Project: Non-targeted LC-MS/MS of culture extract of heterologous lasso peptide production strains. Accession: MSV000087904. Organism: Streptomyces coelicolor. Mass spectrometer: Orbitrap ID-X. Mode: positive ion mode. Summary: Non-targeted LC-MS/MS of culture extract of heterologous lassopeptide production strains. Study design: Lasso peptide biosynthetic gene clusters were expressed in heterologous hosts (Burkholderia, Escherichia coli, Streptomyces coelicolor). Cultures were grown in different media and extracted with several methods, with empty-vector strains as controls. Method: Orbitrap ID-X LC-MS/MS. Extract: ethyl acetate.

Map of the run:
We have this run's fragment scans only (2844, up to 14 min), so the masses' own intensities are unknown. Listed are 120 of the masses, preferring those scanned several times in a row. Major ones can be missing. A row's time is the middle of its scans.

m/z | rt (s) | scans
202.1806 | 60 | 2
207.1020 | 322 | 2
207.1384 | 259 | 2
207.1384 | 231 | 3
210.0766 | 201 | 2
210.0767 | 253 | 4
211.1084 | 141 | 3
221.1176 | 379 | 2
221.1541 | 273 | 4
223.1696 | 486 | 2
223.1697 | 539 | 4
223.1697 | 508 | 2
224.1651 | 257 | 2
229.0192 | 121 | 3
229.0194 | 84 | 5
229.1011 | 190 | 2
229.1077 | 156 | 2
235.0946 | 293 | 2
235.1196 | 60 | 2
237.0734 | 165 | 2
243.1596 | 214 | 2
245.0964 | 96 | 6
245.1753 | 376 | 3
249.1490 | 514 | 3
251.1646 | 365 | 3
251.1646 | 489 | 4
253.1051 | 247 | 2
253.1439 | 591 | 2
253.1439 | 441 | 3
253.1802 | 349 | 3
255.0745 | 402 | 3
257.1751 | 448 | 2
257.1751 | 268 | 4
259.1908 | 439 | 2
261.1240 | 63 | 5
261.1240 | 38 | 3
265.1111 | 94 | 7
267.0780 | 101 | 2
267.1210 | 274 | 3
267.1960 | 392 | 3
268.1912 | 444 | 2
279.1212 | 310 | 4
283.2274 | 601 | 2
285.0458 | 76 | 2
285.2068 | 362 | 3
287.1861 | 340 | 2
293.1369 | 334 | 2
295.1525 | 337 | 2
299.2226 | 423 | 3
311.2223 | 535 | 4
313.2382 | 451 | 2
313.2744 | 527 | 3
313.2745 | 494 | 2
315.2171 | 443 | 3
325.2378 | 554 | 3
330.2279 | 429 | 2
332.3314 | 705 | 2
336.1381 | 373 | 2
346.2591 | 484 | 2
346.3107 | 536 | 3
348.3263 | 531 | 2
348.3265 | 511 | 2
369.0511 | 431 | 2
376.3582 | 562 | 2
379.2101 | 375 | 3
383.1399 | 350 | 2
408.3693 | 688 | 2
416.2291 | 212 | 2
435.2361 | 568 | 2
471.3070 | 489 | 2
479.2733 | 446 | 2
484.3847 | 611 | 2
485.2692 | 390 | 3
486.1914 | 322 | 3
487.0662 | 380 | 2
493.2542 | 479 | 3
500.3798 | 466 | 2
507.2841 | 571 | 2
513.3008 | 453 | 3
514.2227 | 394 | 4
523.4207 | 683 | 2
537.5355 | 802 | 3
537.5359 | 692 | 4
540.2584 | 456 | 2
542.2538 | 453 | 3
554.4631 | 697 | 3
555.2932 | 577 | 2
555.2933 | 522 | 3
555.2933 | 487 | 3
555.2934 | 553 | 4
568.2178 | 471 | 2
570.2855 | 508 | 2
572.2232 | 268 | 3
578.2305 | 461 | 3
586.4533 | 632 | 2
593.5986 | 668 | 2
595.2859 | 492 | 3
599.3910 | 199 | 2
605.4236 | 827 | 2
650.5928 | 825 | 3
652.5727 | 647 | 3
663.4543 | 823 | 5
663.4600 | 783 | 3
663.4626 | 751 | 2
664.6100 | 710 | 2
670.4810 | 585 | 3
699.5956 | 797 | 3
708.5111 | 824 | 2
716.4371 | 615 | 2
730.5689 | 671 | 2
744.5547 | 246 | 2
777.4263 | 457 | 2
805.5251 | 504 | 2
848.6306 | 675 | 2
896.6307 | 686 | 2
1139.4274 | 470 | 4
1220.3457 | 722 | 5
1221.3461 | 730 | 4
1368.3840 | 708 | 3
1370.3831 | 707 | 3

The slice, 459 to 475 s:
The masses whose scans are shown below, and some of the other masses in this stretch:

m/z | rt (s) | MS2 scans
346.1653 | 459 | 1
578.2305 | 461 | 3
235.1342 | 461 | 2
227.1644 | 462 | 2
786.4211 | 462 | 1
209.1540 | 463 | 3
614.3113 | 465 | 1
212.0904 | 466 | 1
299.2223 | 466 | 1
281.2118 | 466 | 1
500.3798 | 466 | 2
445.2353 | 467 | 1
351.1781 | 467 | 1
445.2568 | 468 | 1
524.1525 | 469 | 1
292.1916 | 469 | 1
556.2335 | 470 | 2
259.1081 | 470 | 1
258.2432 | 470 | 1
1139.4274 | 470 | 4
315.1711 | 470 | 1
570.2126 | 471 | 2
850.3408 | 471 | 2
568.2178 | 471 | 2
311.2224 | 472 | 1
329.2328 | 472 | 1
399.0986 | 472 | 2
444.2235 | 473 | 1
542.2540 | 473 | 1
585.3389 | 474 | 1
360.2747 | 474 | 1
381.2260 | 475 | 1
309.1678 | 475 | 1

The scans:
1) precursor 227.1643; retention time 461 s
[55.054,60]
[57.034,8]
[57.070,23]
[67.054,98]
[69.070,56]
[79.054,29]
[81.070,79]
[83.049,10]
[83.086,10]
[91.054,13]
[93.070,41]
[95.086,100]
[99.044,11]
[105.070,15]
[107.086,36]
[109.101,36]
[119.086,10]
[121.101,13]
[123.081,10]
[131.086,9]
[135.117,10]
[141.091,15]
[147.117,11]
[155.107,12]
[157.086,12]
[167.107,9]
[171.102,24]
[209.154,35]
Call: Ion C13H23O3+, likely [M+H]+ of C13H22O3; structure open. Estimated probability 0.86.
Assigned peaks: 55.054 C4H7+; 57.034 C3H5O+; 57.070 C4H9+; 67.054 C5H7+; 69.070 C5H9+; 79.054 C6H7+; 81.070 C6H9+; 83.049 C5H7O+; 83.086 C6H11+; 91.054 C7H7+; 93.070 C7H9+; 95.086 C7H11+; 99.044 C5H7O2+; 105.070 C8H9+; 107.086 C8H11+; 109.101 C8H13+; 119.086 C9H11+; 121.101 C9H13+; 123.081 C8H11O+; 131.086 C10H11+; 135.117 C10H15+ loss of C3H8O3; 141.091 C8H13O2+ loss of C5H10O; 147.117 C11H15+; 155.107 C9H15O2+ loss of C4H8O; 157.086 C8H13O3+ loss of C5H10; 167.107 C10H15O2+ loss of C3H8O; 171.102 C9H15O3+ loss of C4H8; 209.154 C13H21O2+ loss of H2O

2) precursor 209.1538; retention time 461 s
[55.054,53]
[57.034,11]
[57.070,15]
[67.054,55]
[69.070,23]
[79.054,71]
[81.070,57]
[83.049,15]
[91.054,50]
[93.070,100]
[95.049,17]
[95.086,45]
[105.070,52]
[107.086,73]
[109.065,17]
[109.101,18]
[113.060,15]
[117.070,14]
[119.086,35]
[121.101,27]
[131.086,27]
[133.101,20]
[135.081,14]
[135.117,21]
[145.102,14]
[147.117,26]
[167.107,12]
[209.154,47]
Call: The ion is C13H21O2+. Estimated probability 1.00.
Assigned peaks: 55.054 C4H7+; 57.034 C3H5O+; 57.070 C4H9+; 67.054 C5H7+; 69.070 C5H9+; 79.054 C6H7+; 81.070 C6H9+; 83.049 C5H7O+; 91.054 C7H7+; 93.070 C7H9+; 95.049 C6H7O+; 95.086 C7H11+; 105.070 C8H9+; 107.086 C8H11+; 109.065 C7H9O+; 109.101 C8H13+; 113.060 C6H9O2+ loss of C7H12; 119.086 C9H11+ loss of C4H10O2; 121.101 C9H13+ loss of C4H8O2; 131.086 C10H11+; 133.101 C10H13+ loss of C3H8O2; 135.081 C9H11O+ loss of C4H10O; 135.117 C10H15+ loss of C3H6O2; 145.102 C11H13+; 147.117 C11H15+ loss of C2H6O2; 167.107 C10H15O2+ loss of C3H6; 209.154 C13H21O2+ (precursor)

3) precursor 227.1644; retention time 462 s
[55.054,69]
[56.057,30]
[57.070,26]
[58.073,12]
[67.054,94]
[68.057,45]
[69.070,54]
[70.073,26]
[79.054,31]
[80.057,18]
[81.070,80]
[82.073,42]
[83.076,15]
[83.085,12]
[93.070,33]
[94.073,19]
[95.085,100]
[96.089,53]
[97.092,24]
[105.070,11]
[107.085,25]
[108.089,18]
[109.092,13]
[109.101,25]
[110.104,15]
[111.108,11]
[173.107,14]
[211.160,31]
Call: Ion C13H23O3+, likely [M+H]+ of C13H22O3; structure open. Estimated probability 0.90.
Assigned peaks: 55.054 C4H7+; 57.070 C4H9+; 67.054 C5H7+; 69.070 C5H9+; 79.054 C6H7+; 81.070 C6H9+; 83.085 C6H11+; 93.070 C7H9+; 95.085 C7H11+; 105.070 C8H9+; 107.085 C8H11+; 109.101 C8H13+

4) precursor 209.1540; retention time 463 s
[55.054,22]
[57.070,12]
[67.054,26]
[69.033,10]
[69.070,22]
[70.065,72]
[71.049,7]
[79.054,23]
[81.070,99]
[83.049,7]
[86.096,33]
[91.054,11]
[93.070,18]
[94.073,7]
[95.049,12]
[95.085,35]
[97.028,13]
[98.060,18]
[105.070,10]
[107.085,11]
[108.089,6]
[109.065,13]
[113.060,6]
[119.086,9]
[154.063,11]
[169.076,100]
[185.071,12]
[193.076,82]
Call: Low-mass fragments fit 119.086 C9H11+, 113.060 C6H9O2+, 109.065 C7H9O+, 107.085 C8H11+, 105.070 C8H9+, 97.028 C5H5O2+, 95.085 C7H11+, 95.049 C6H7O+, 93.070 C7H9+, 91.054 C7H7+, 86.096 C5H12N+, 83.049 C5H7O+, 81.070 C6H9+, 79.054 C6H7+, 71.049 C4H7O+, 69.070 C5H9+, 69.033 C4H5O+, 67.054 C5H7+, 57.070 C4H9+, 55.054 C4H7+. Possible markers: 86.096 (leucine or isoleucine immonium).

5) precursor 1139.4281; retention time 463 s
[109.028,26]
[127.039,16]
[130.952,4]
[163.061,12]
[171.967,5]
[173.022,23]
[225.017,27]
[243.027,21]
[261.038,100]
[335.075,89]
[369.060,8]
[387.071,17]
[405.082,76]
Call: Low-mass fragments fit 127.039 C6H7O3+, 109.028 C6H5O2+.

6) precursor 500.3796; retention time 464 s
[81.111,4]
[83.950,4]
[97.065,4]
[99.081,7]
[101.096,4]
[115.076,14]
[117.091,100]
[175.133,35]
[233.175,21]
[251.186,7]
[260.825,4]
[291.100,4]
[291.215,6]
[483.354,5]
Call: Likely PPG (8), CC(O)COC(C)COC(C)COC(C)COC(C)COC(C)COC(C)COC(C)CO (C24H50O9, [M+NH4]+). Estimated probability 0.77. Class: Organooxygen compounds.
Assigned peaks: 99.081 C6H11O+; 101.096 C6H13O+; 115.076 C6H11O2+; 117.091 C6H13O2+; 175.133 C9H19O3+; 233.175 C12H25O4+; 483.354 C24H51O9+ loss of NH3
Possible structures for C24H50O9 [M+NH4]+ (probability): PPG (8), CC(O)COC(C)COC(C)COC(C)COC(C)COC(C)COC(C)COC(C)CO: 0.77; OCCCOCCCOCCCOCCCOCCCOCCCOCCCOCCCO: 0.05; CC(O)COC(C)COC(C)COC(C)COCC(C)OCC(C)OCC(C)OCC(C)O: 0.04; none of these: 0.14

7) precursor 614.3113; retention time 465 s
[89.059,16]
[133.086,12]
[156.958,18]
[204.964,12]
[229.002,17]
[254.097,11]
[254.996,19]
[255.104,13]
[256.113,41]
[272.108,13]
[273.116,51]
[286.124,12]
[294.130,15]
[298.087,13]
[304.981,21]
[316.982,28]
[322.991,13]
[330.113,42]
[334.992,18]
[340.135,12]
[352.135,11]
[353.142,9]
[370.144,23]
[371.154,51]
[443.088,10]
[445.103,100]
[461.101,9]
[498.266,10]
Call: Low-mass fragments fit 133.086 C6H13O3+, 89.059 C4H9O2+. Possible markers: 89.059 (polyethylene glycol unit).

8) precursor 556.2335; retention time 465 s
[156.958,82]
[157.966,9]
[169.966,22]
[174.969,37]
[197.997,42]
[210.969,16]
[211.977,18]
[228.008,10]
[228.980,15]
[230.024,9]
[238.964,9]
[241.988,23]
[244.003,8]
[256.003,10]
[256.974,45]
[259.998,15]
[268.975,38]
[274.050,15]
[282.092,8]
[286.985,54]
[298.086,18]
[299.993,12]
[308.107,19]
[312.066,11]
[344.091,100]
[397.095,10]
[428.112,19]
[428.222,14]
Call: Candidate ion formulas, none certain: C25H38N3O9S+ 0.16.

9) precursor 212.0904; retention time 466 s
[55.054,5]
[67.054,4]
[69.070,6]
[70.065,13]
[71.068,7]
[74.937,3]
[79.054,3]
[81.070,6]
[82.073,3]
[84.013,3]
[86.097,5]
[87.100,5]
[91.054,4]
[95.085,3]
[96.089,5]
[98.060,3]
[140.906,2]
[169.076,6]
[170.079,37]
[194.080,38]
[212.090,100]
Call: The ion is C13H11N2O+. What was isolated is the M+1 isotope of that ion.

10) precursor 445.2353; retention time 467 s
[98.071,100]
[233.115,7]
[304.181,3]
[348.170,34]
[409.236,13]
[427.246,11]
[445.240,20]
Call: Tentative composition C25H29N6O2+. Estimated probability 0.63.
Assigned peaks: 98.071 C4H8N3+; 233.115 C10H13N6O+; 348.170 C21H22N3O2+ loss of C4H7N3

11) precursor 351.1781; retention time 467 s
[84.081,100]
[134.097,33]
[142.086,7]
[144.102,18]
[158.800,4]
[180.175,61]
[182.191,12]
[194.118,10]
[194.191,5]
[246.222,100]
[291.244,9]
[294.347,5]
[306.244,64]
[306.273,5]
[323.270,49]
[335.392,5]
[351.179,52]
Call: Low-mass fragments fit 144.102 C7H14NO2+, 142.086 C7H12NO2+, 134.097 C9H12N+, 84.081 C5H10N+. Possible markers: 84.081 (lysine or pipecolate immonium).

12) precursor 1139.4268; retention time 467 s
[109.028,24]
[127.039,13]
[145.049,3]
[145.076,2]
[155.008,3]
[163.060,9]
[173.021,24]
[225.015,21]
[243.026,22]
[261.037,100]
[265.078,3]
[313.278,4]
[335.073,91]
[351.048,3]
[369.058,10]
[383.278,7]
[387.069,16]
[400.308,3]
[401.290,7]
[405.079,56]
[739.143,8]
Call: Low-mass fragments fit 127.039 C6H7O3+, 109.028 C6H5O2+.

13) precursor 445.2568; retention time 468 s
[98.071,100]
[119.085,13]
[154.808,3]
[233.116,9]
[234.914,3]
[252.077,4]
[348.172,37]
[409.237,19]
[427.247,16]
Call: Low-mass fragments fit 119.085 C9H11+, 98.071 C4H8N3+. Candidate ion formulas, none certain: C22H33N6O4+ 0.14.

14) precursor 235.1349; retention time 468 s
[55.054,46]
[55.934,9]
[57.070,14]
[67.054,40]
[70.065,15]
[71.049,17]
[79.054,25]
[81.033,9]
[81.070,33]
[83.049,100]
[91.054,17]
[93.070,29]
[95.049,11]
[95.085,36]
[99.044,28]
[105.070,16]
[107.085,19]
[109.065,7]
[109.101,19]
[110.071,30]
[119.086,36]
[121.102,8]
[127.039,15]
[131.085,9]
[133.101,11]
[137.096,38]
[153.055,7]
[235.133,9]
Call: Low-mass fragments fit 153.055 C8H9O3+, 137.096 C9H13O+, 133.101 C10H13+, 121.102 C9H13+, 119.086 C9H11+, 109.065 C7H9O+, 105.070 C8H9+, 95.049 C6H7O+, 71.049 C4H7O+, 57.070 C4H9+, 55.054 C4H7+.

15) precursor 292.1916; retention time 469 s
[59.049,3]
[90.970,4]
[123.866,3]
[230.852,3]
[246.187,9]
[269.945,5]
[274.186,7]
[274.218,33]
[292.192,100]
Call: The ion is C17H26NO3+. This scan alone may not settle the call.

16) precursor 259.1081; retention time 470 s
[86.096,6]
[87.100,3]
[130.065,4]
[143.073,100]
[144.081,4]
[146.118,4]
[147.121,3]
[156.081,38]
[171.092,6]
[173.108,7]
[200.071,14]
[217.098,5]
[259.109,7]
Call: Ion C14H15N2O3+, likely [M+H]+ of C14H14N2O3; structure open. Estimated probability 0.98.
Assigned peaks: 143.073 C10H9N+•; 156.081 C11H10N+; 171.092 C11H11N2+ loss of C3H4O3; 173.108 C11H13N2+ loss of C3H2O3; 200.071 C12H10NO2+ loss of C2H5NO; 217.098 C12H13N2O2+ loss of C2H2O; 259.109 C14H15N2O3+ (precursor)
Possible structures for C14H14N2O3 [M+H]+ (probability): 2-acetamido-3-quinolin-6-ylpropanoic acid, CC(=O)NC(Cc1ccc2ncccc2c1)C(=O)O: 0.25; 2-acetamido-3-quinolin-3-ylpropanoic acid, CC(=O)NC(Cc1cnc2ccccc2c1)C(=O)O: 0.06; none of these: 0.69

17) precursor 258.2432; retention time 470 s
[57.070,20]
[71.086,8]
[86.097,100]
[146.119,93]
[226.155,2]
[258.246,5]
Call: Ion C15H32NO2+, likely [M+H]+ of C15H31NO2; structure open. Estimated probability 0.97.
Assigned peaks: 57.070 C4H9+; 71.086 C5H11+; 86.097 C5H12N+; 258.246 C15H32NO2+ (precursor)

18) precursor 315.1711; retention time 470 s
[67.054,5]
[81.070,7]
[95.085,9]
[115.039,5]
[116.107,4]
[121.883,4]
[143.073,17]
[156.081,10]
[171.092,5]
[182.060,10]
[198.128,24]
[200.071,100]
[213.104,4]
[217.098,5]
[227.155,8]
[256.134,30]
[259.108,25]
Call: Ion C18H23N2O3+, likely [M+H]+ of C18H22N2O3; structure open. Estimated probability 0.95.
Assigned peaks: 67.054 C5H7+; 81.070 C6H9+; 95.085 C7H11+; 115.039 C5H7O3+; 116.107 C6H14NO+; 143.073 C10H9N+•; 156.081 C11H10N+; 171.092 C11H11N2+; 182.060 C12H8NO+; 198.128 C14H16N+; 200.071 C12H10NO2+; 227.155 C15H19N2+ loss of C3H4O3; 256.134 C16H18NO2+ loss of C2H5NO; 259.108 C14H15N2O3+ loss of C4H8
Possible structures for C18H22N2O3 [M+H]+ (probability): CC(=O)NC(Cc1c[nH]c2c(CC=C(C)C)cccc12)C(=O)O (in silico): 0.06; CC(=O)NC(Cc1c[nH]c2cc(CC=C(C)C)ccc12)C(=O)O: 0.05; none of these: 0.89

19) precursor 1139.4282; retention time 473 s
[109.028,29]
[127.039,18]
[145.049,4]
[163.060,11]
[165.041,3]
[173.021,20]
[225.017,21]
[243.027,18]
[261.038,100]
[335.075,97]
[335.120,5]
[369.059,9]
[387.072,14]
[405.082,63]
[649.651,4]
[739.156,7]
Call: Low-mass fragments fit 127.039 C6H7O3+, 109.028 C6H5O2+.

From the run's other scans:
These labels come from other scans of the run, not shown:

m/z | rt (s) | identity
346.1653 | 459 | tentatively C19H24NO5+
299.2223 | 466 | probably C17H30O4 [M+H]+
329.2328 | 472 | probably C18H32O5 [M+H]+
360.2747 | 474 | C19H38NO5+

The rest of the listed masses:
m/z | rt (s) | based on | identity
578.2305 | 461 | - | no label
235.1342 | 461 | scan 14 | no label
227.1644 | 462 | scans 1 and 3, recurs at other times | probably C13H22O3 [M+H]+ (perhaps background, or a peak's tail)
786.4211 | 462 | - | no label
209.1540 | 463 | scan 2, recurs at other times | C13H21O2+ (perhaps background, or a peak's tail)
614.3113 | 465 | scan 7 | no label
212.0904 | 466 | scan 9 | perhaps an isotope peak of C13H11N2O+
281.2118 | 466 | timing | probably [M+H-H2O]+ of the molecule that gives 299.2223 (C17H30O4)
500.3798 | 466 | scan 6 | likely PPG (8), C24H50O9 [M+NH4]+, usually a lab contaminant
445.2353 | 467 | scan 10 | tentatively C25H29N6O2+
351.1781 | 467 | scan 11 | no label
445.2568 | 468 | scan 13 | no label
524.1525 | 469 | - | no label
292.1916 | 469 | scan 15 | probably C17H26NO3+
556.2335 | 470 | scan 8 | no label
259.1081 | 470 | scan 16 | probably C14H14N2O3 [M+H]+
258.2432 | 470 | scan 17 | probably C15H31NO2 [M+H]+
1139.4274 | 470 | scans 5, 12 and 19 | no label
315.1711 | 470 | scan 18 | probably C18H22N2O3 [M+H]+
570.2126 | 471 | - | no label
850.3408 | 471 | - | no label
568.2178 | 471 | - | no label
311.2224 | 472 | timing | probably [M+H-H2O]+ of the molecule that gives 329.2328 (C18H32O5)
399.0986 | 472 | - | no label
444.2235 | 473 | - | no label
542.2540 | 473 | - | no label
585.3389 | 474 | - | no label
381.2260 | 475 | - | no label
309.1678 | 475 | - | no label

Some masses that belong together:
- At 466 s, 2 masses probably come from one molecule, C17H30O4: 299.2223 [M+H]+ and 281.2118 [M+H-H2O]+.
- At 472 s, 2 masses probably come from one molecule, C18H32O5: 329.2328 [M+H]+ and 311.2224 [M+H-H2O]+.